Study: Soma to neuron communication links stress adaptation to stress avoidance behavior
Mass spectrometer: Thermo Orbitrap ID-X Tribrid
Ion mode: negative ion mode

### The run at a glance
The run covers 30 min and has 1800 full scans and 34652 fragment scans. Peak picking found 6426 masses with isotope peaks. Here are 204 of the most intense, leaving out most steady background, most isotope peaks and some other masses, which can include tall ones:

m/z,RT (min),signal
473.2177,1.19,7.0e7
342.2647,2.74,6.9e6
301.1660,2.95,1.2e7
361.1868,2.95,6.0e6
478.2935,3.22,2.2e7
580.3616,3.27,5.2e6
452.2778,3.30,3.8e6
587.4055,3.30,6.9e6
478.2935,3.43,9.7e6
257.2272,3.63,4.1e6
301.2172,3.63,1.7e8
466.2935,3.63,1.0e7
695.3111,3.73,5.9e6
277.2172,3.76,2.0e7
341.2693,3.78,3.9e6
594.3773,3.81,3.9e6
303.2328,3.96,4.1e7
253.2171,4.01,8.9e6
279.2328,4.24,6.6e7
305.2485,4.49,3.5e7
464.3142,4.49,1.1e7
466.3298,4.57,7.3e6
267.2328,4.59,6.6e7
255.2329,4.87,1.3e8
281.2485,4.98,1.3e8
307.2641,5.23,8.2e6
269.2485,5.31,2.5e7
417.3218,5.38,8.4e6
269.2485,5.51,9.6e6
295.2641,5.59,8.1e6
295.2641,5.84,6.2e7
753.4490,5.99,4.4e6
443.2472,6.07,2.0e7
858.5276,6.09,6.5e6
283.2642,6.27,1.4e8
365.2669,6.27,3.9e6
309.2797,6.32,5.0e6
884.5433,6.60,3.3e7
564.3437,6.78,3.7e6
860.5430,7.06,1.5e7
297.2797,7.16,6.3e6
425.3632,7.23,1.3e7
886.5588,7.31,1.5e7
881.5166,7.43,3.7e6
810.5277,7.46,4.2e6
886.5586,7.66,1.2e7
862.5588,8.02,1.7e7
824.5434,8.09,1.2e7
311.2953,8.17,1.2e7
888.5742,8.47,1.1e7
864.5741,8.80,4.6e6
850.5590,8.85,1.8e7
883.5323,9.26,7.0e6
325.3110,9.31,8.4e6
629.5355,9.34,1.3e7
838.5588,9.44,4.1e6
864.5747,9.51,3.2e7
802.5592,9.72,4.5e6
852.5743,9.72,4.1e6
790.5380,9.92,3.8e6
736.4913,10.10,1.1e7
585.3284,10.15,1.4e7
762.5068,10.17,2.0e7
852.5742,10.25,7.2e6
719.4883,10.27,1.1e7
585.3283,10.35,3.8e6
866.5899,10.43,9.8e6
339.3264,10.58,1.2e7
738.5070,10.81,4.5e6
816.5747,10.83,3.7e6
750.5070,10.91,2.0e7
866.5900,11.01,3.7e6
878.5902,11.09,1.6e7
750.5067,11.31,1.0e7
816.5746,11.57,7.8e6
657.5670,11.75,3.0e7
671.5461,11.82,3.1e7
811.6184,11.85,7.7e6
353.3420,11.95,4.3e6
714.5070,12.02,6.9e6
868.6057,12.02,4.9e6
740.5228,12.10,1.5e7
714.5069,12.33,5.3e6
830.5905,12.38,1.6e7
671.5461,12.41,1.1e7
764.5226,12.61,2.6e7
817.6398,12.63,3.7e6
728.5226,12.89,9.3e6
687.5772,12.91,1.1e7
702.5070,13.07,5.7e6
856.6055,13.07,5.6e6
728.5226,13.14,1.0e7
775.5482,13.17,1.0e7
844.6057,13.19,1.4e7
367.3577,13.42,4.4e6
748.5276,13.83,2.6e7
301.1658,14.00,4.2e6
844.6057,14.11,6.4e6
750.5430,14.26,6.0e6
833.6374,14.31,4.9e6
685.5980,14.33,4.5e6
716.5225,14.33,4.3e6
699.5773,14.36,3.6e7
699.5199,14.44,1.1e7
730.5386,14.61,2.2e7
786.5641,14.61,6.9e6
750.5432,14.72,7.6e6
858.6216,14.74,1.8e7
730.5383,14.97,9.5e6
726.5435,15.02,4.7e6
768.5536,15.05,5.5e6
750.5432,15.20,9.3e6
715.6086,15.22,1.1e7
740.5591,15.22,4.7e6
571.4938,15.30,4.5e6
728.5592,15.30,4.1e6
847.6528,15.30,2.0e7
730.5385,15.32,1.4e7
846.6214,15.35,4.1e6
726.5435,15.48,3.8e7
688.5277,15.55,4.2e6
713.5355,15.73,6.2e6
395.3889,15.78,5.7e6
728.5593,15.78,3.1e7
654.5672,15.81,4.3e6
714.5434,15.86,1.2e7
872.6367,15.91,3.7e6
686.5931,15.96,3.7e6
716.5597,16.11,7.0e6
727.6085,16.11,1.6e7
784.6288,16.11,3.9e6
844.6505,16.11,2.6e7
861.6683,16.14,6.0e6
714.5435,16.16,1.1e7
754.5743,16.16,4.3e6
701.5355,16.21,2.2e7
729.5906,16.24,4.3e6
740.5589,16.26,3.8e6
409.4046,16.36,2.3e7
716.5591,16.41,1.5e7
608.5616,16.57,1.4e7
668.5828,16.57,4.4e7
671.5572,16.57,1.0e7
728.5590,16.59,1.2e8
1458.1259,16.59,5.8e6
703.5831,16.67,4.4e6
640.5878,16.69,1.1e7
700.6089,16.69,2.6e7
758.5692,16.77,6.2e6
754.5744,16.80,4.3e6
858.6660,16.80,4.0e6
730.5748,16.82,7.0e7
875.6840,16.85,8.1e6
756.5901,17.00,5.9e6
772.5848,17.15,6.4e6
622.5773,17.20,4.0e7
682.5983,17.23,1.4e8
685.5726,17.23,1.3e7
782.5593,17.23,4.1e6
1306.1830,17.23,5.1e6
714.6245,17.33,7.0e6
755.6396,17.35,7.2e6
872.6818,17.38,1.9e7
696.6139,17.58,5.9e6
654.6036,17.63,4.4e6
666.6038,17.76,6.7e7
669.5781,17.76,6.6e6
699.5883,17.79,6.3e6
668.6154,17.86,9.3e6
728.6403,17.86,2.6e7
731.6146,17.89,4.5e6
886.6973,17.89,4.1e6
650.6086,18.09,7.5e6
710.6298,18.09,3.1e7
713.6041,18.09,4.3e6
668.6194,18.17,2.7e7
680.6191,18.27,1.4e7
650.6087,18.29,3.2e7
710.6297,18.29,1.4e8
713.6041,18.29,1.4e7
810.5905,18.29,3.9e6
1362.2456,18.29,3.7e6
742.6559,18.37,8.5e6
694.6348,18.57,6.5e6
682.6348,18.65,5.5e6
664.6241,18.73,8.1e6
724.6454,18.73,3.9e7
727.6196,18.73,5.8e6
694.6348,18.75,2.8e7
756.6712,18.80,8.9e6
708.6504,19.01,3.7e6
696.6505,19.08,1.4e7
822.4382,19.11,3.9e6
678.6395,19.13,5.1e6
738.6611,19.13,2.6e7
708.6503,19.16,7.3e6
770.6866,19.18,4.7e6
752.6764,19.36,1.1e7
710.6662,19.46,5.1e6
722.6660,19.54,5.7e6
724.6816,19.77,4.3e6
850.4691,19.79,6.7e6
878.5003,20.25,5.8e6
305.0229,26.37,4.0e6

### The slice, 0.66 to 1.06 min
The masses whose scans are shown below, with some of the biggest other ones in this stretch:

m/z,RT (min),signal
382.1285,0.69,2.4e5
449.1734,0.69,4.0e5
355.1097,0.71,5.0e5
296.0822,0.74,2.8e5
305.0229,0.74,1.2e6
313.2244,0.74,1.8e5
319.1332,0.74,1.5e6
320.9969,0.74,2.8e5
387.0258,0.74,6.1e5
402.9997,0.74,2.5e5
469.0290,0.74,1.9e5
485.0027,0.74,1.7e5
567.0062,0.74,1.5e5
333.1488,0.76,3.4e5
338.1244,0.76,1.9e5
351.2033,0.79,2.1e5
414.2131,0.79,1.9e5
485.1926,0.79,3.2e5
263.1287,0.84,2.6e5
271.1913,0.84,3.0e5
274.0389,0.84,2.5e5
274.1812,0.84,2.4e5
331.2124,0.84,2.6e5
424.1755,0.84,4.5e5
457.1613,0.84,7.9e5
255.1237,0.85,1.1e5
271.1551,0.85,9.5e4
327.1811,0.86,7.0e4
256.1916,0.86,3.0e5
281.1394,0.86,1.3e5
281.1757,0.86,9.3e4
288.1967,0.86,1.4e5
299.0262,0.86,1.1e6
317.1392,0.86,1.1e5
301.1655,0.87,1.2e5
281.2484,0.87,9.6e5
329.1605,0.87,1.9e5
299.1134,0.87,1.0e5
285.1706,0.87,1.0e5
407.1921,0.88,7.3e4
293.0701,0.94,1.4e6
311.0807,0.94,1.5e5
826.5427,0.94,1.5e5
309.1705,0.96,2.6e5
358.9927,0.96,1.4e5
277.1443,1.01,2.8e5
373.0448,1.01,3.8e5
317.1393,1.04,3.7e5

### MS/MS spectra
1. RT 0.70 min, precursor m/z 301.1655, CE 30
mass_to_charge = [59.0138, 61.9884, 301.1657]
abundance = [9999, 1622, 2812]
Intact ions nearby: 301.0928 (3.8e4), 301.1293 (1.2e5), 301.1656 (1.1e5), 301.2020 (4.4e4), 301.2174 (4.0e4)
The ion is C15H25O6-. This scan alone may not settle the call. The spectrum may be mixed.
Assigned peaks:
- m/z 59.0138 C2H3O2-
- m/z 301.1657 precursor

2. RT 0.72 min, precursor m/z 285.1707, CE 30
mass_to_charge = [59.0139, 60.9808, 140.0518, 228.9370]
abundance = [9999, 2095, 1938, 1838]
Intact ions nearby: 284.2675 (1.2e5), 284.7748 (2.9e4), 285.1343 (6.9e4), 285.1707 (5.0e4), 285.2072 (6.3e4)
Tentative composition C15H25O5-. This scan alone may not settle the call. The spectrum may be mixed.
Assigned peaks:
- m/z 59.0139 C2H3O2-

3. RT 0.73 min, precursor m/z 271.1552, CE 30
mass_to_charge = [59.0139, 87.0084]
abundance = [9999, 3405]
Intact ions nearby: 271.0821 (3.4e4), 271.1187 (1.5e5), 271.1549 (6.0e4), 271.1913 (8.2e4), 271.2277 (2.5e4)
Tentative composition C14H23O5-. The spectrum may be mixed.
Assigned peaks:
- m/z 59.0139 C2H3O2-
- m/z 87.0084 C3H3O3-

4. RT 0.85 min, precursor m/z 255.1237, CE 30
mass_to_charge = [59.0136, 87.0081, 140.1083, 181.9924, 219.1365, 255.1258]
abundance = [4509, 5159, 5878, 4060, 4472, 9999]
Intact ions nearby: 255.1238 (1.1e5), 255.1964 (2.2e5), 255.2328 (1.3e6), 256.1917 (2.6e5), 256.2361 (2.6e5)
The ion is C13H19O5-. This scan alone may not settle the call. The spectrum may be mixed.

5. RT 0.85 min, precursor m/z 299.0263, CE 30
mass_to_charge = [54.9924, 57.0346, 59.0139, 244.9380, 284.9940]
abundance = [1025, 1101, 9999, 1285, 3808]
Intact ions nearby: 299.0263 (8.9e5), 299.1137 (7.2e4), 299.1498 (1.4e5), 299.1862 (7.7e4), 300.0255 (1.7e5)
Formula: undetermined. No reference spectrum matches.

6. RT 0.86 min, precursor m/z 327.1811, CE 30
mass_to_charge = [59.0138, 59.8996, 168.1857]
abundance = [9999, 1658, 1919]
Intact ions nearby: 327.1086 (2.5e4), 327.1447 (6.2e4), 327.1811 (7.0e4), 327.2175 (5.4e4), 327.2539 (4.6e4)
Tentative composition C17H27O6-. The spectrum may be mixed.
Assigned peaks:
- m/z 59.0138 C2H3O2-

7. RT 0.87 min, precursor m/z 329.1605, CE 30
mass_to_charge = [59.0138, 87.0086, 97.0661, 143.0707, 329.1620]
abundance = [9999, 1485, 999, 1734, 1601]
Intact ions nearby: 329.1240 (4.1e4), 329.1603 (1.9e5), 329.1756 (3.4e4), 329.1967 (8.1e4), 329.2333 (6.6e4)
Tentative composition C16H25O7-. This scan alone may not settle the call. The spectrum may be mixed.
Assigned peaks:
- m/z 59.0138 C2H3O2-
- m/z 87.0086 C3H3O3-
- m/z 97.0661 C6H9O-
- m/z 143.0707 C7H11O3-
- m/z 329.1620 precursor

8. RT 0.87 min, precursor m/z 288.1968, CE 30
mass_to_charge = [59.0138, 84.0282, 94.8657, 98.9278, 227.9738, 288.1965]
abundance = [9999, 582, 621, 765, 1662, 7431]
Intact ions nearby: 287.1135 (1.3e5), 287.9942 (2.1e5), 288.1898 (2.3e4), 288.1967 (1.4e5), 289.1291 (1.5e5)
Formula candidates: C18H26NO2- 0.43. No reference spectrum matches. The spectrum may be mixed.

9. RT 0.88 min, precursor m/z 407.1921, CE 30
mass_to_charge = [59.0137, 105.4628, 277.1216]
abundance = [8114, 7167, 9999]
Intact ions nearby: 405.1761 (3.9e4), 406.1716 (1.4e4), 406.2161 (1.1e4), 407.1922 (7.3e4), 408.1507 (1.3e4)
Tentative composition C18H31O10-. This ion alone may not settle the call. Much of the strong signal is not assigned to this ion.

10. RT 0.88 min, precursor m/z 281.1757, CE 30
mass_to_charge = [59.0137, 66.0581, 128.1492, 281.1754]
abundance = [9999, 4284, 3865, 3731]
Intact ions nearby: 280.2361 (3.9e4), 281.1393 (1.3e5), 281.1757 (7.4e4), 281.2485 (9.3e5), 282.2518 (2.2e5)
Tentative composition C16H25O4-. The spectrum may be mixed.
Assigned peaks:
- m/z 59.0137 C2H3O2-
- m/z 281.1754 precursor

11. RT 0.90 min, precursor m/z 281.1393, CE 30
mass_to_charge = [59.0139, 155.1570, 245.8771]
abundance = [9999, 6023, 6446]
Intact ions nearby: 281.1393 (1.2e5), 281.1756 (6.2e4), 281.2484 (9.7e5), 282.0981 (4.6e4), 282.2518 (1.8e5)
Tentative composition C15H21O5-. The spectrum may be mixed.

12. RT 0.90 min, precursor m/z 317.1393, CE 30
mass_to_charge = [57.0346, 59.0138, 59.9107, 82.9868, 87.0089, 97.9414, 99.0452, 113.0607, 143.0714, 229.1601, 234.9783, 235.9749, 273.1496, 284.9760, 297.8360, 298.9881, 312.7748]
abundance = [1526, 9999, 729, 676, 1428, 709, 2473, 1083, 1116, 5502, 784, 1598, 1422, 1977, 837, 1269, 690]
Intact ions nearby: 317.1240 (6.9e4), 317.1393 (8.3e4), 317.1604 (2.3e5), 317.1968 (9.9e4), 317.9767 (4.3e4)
Tentative composition C18H21O5-. The spectrum may be mixed.
Assigned peaks:
- m/z 57.0346 C3H5O-
- m/z 59.0138 C2H3O2-
- m/z 87.0089 C3H3O3-
- m/z 99.0452 C5H7O2-
- m/z 113.0607 C6H9O2-
- m/z 143.0714 C7H11O3-
- m/z 229.1601 C16H21O- (loss of C2O4)
- m/z 273.1496 C17H21O3- (loss of CO2)

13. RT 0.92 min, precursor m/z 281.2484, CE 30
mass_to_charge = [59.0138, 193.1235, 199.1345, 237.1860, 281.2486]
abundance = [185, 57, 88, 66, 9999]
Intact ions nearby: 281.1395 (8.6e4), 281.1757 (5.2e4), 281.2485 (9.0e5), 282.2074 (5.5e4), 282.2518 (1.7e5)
C18H33O2-; most likely C18H34O2 as [M-H]-. No structure assigned.
Assigned peaks:
- m/z 59.0138 C2H3O2-
- m/z 237.1860 C15H25O2- (loss of C3H8)
- m/z 281.2486 precursor

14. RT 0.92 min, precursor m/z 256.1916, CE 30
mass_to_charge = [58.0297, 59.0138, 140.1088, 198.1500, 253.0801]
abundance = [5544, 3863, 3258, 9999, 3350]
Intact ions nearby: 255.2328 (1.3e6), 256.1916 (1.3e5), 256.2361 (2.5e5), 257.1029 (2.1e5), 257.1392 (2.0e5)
The ion is C14H26NO3-.
Assigned peaks:
- m/z 58.0297 C2H4NO-
- m/z 59.0138 C2H3O2-
- m/z 140.1088 C8H14NO-
- m/z 198.1500 C11H20NO2- (loss of C3H6O)

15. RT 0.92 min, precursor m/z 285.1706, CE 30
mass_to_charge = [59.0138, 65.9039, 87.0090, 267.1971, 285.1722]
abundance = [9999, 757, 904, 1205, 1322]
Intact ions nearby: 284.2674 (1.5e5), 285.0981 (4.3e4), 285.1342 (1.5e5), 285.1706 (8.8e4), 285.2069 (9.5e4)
Tentative composition C15H25O5-. The spectrum may be mixed.
Assigned peaks:
- m/z 59.0138 C2H3O2-
- m/z 87.0090 C3H3O3-
- m/z 285.1722 precursor

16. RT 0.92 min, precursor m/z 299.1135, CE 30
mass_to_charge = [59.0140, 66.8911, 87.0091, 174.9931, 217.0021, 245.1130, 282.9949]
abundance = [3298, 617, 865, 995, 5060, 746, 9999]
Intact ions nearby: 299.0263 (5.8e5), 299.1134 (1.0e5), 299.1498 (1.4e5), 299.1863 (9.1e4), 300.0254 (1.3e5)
Tentative composition C14H19O7-. This ion alone may not settle the call. The spectrum may be mixed.

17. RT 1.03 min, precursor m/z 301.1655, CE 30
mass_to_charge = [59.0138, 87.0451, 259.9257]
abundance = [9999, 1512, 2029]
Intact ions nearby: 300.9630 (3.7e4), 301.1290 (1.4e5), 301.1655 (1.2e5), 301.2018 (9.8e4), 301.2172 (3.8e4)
The ion is C15H25O6-.
Assigned peaks:
- m/z 59.0138 C2H3O2-
- m/z 87.0451 C4H7O2-

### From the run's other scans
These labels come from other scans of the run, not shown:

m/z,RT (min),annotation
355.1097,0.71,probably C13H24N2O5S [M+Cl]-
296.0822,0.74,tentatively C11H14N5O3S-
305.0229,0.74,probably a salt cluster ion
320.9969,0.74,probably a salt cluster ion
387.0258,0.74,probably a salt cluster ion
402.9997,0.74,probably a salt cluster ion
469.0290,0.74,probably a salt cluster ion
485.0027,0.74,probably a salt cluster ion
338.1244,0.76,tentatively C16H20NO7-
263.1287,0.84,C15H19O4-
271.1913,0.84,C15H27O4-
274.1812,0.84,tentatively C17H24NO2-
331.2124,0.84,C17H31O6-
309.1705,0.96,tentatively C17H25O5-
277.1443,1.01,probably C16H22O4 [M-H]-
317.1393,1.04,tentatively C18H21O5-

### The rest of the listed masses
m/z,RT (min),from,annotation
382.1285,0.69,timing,probably [M+NO3]- of the molecule that gives 355.1097 (C13H24N2O5S)
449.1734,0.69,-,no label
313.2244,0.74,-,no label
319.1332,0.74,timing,probably [M-H]- of the molecule that gives 355.1097 (C13H24N2O5S)
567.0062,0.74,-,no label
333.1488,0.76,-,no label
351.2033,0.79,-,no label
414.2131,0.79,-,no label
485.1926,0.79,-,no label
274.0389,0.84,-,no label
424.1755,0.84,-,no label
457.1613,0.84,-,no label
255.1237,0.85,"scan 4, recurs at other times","probably C13H19O5- (the spectrum may be mixed) (perhaps background, or a peak's tail)"
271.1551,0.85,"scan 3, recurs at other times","tentatively C14H23O5- (the spectrum may be mixed) (perhaps background, or a peak's tail)"
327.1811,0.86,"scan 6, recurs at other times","tentatively C17H27O6- (the spectrum may be mixed) (perhaps background, or a peak's tail)"
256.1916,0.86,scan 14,C14H26NO3-
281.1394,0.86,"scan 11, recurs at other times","tentatively C15H21O5- (the spectrum may be mixed) (perhaps background, or a peak's tail)"
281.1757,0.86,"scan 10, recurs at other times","tentatively C16H25O4- (the spectrum may be mixed) (perhaps background, or a peak's tail)"
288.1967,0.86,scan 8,no label
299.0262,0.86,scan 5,no label
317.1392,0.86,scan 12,tentatively C18H21O5- (the spectrum may be mixed)
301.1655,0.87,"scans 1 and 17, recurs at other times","probably C15H25O6- (the spectrum may be mixed) (perhaps background, or a peak's tail)"
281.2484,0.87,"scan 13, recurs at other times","probably C18H34O2 [M-H]- (perhaps background, or a peak's tail)"
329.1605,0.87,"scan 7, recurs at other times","tentatively C16H25O7- (the spectrum may be mixed) (perhaps background, or a peak's tail)"
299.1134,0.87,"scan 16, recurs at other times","tentatively C14H19O7- (the spectrum may be mixed) (perhaps background, or a peak's tail)"
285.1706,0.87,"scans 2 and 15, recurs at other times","tentatively C15H25O5- (the spectrum may be mixed) (perhaps background, or a peak's tail)"
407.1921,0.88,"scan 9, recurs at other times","tentatively C18H31O10- (the spectrum may be mixed) (perhaps background, or a peak's tail)"
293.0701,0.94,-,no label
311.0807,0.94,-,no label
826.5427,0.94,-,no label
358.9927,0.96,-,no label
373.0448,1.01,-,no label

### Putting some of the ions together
- At 0.71 min, 3 masses probably come from one molecule, C13H24N2O5S: 355.1097 [M+Cl]-, 319.1332 [M-H]- and 382.1285 [M+NO3]-.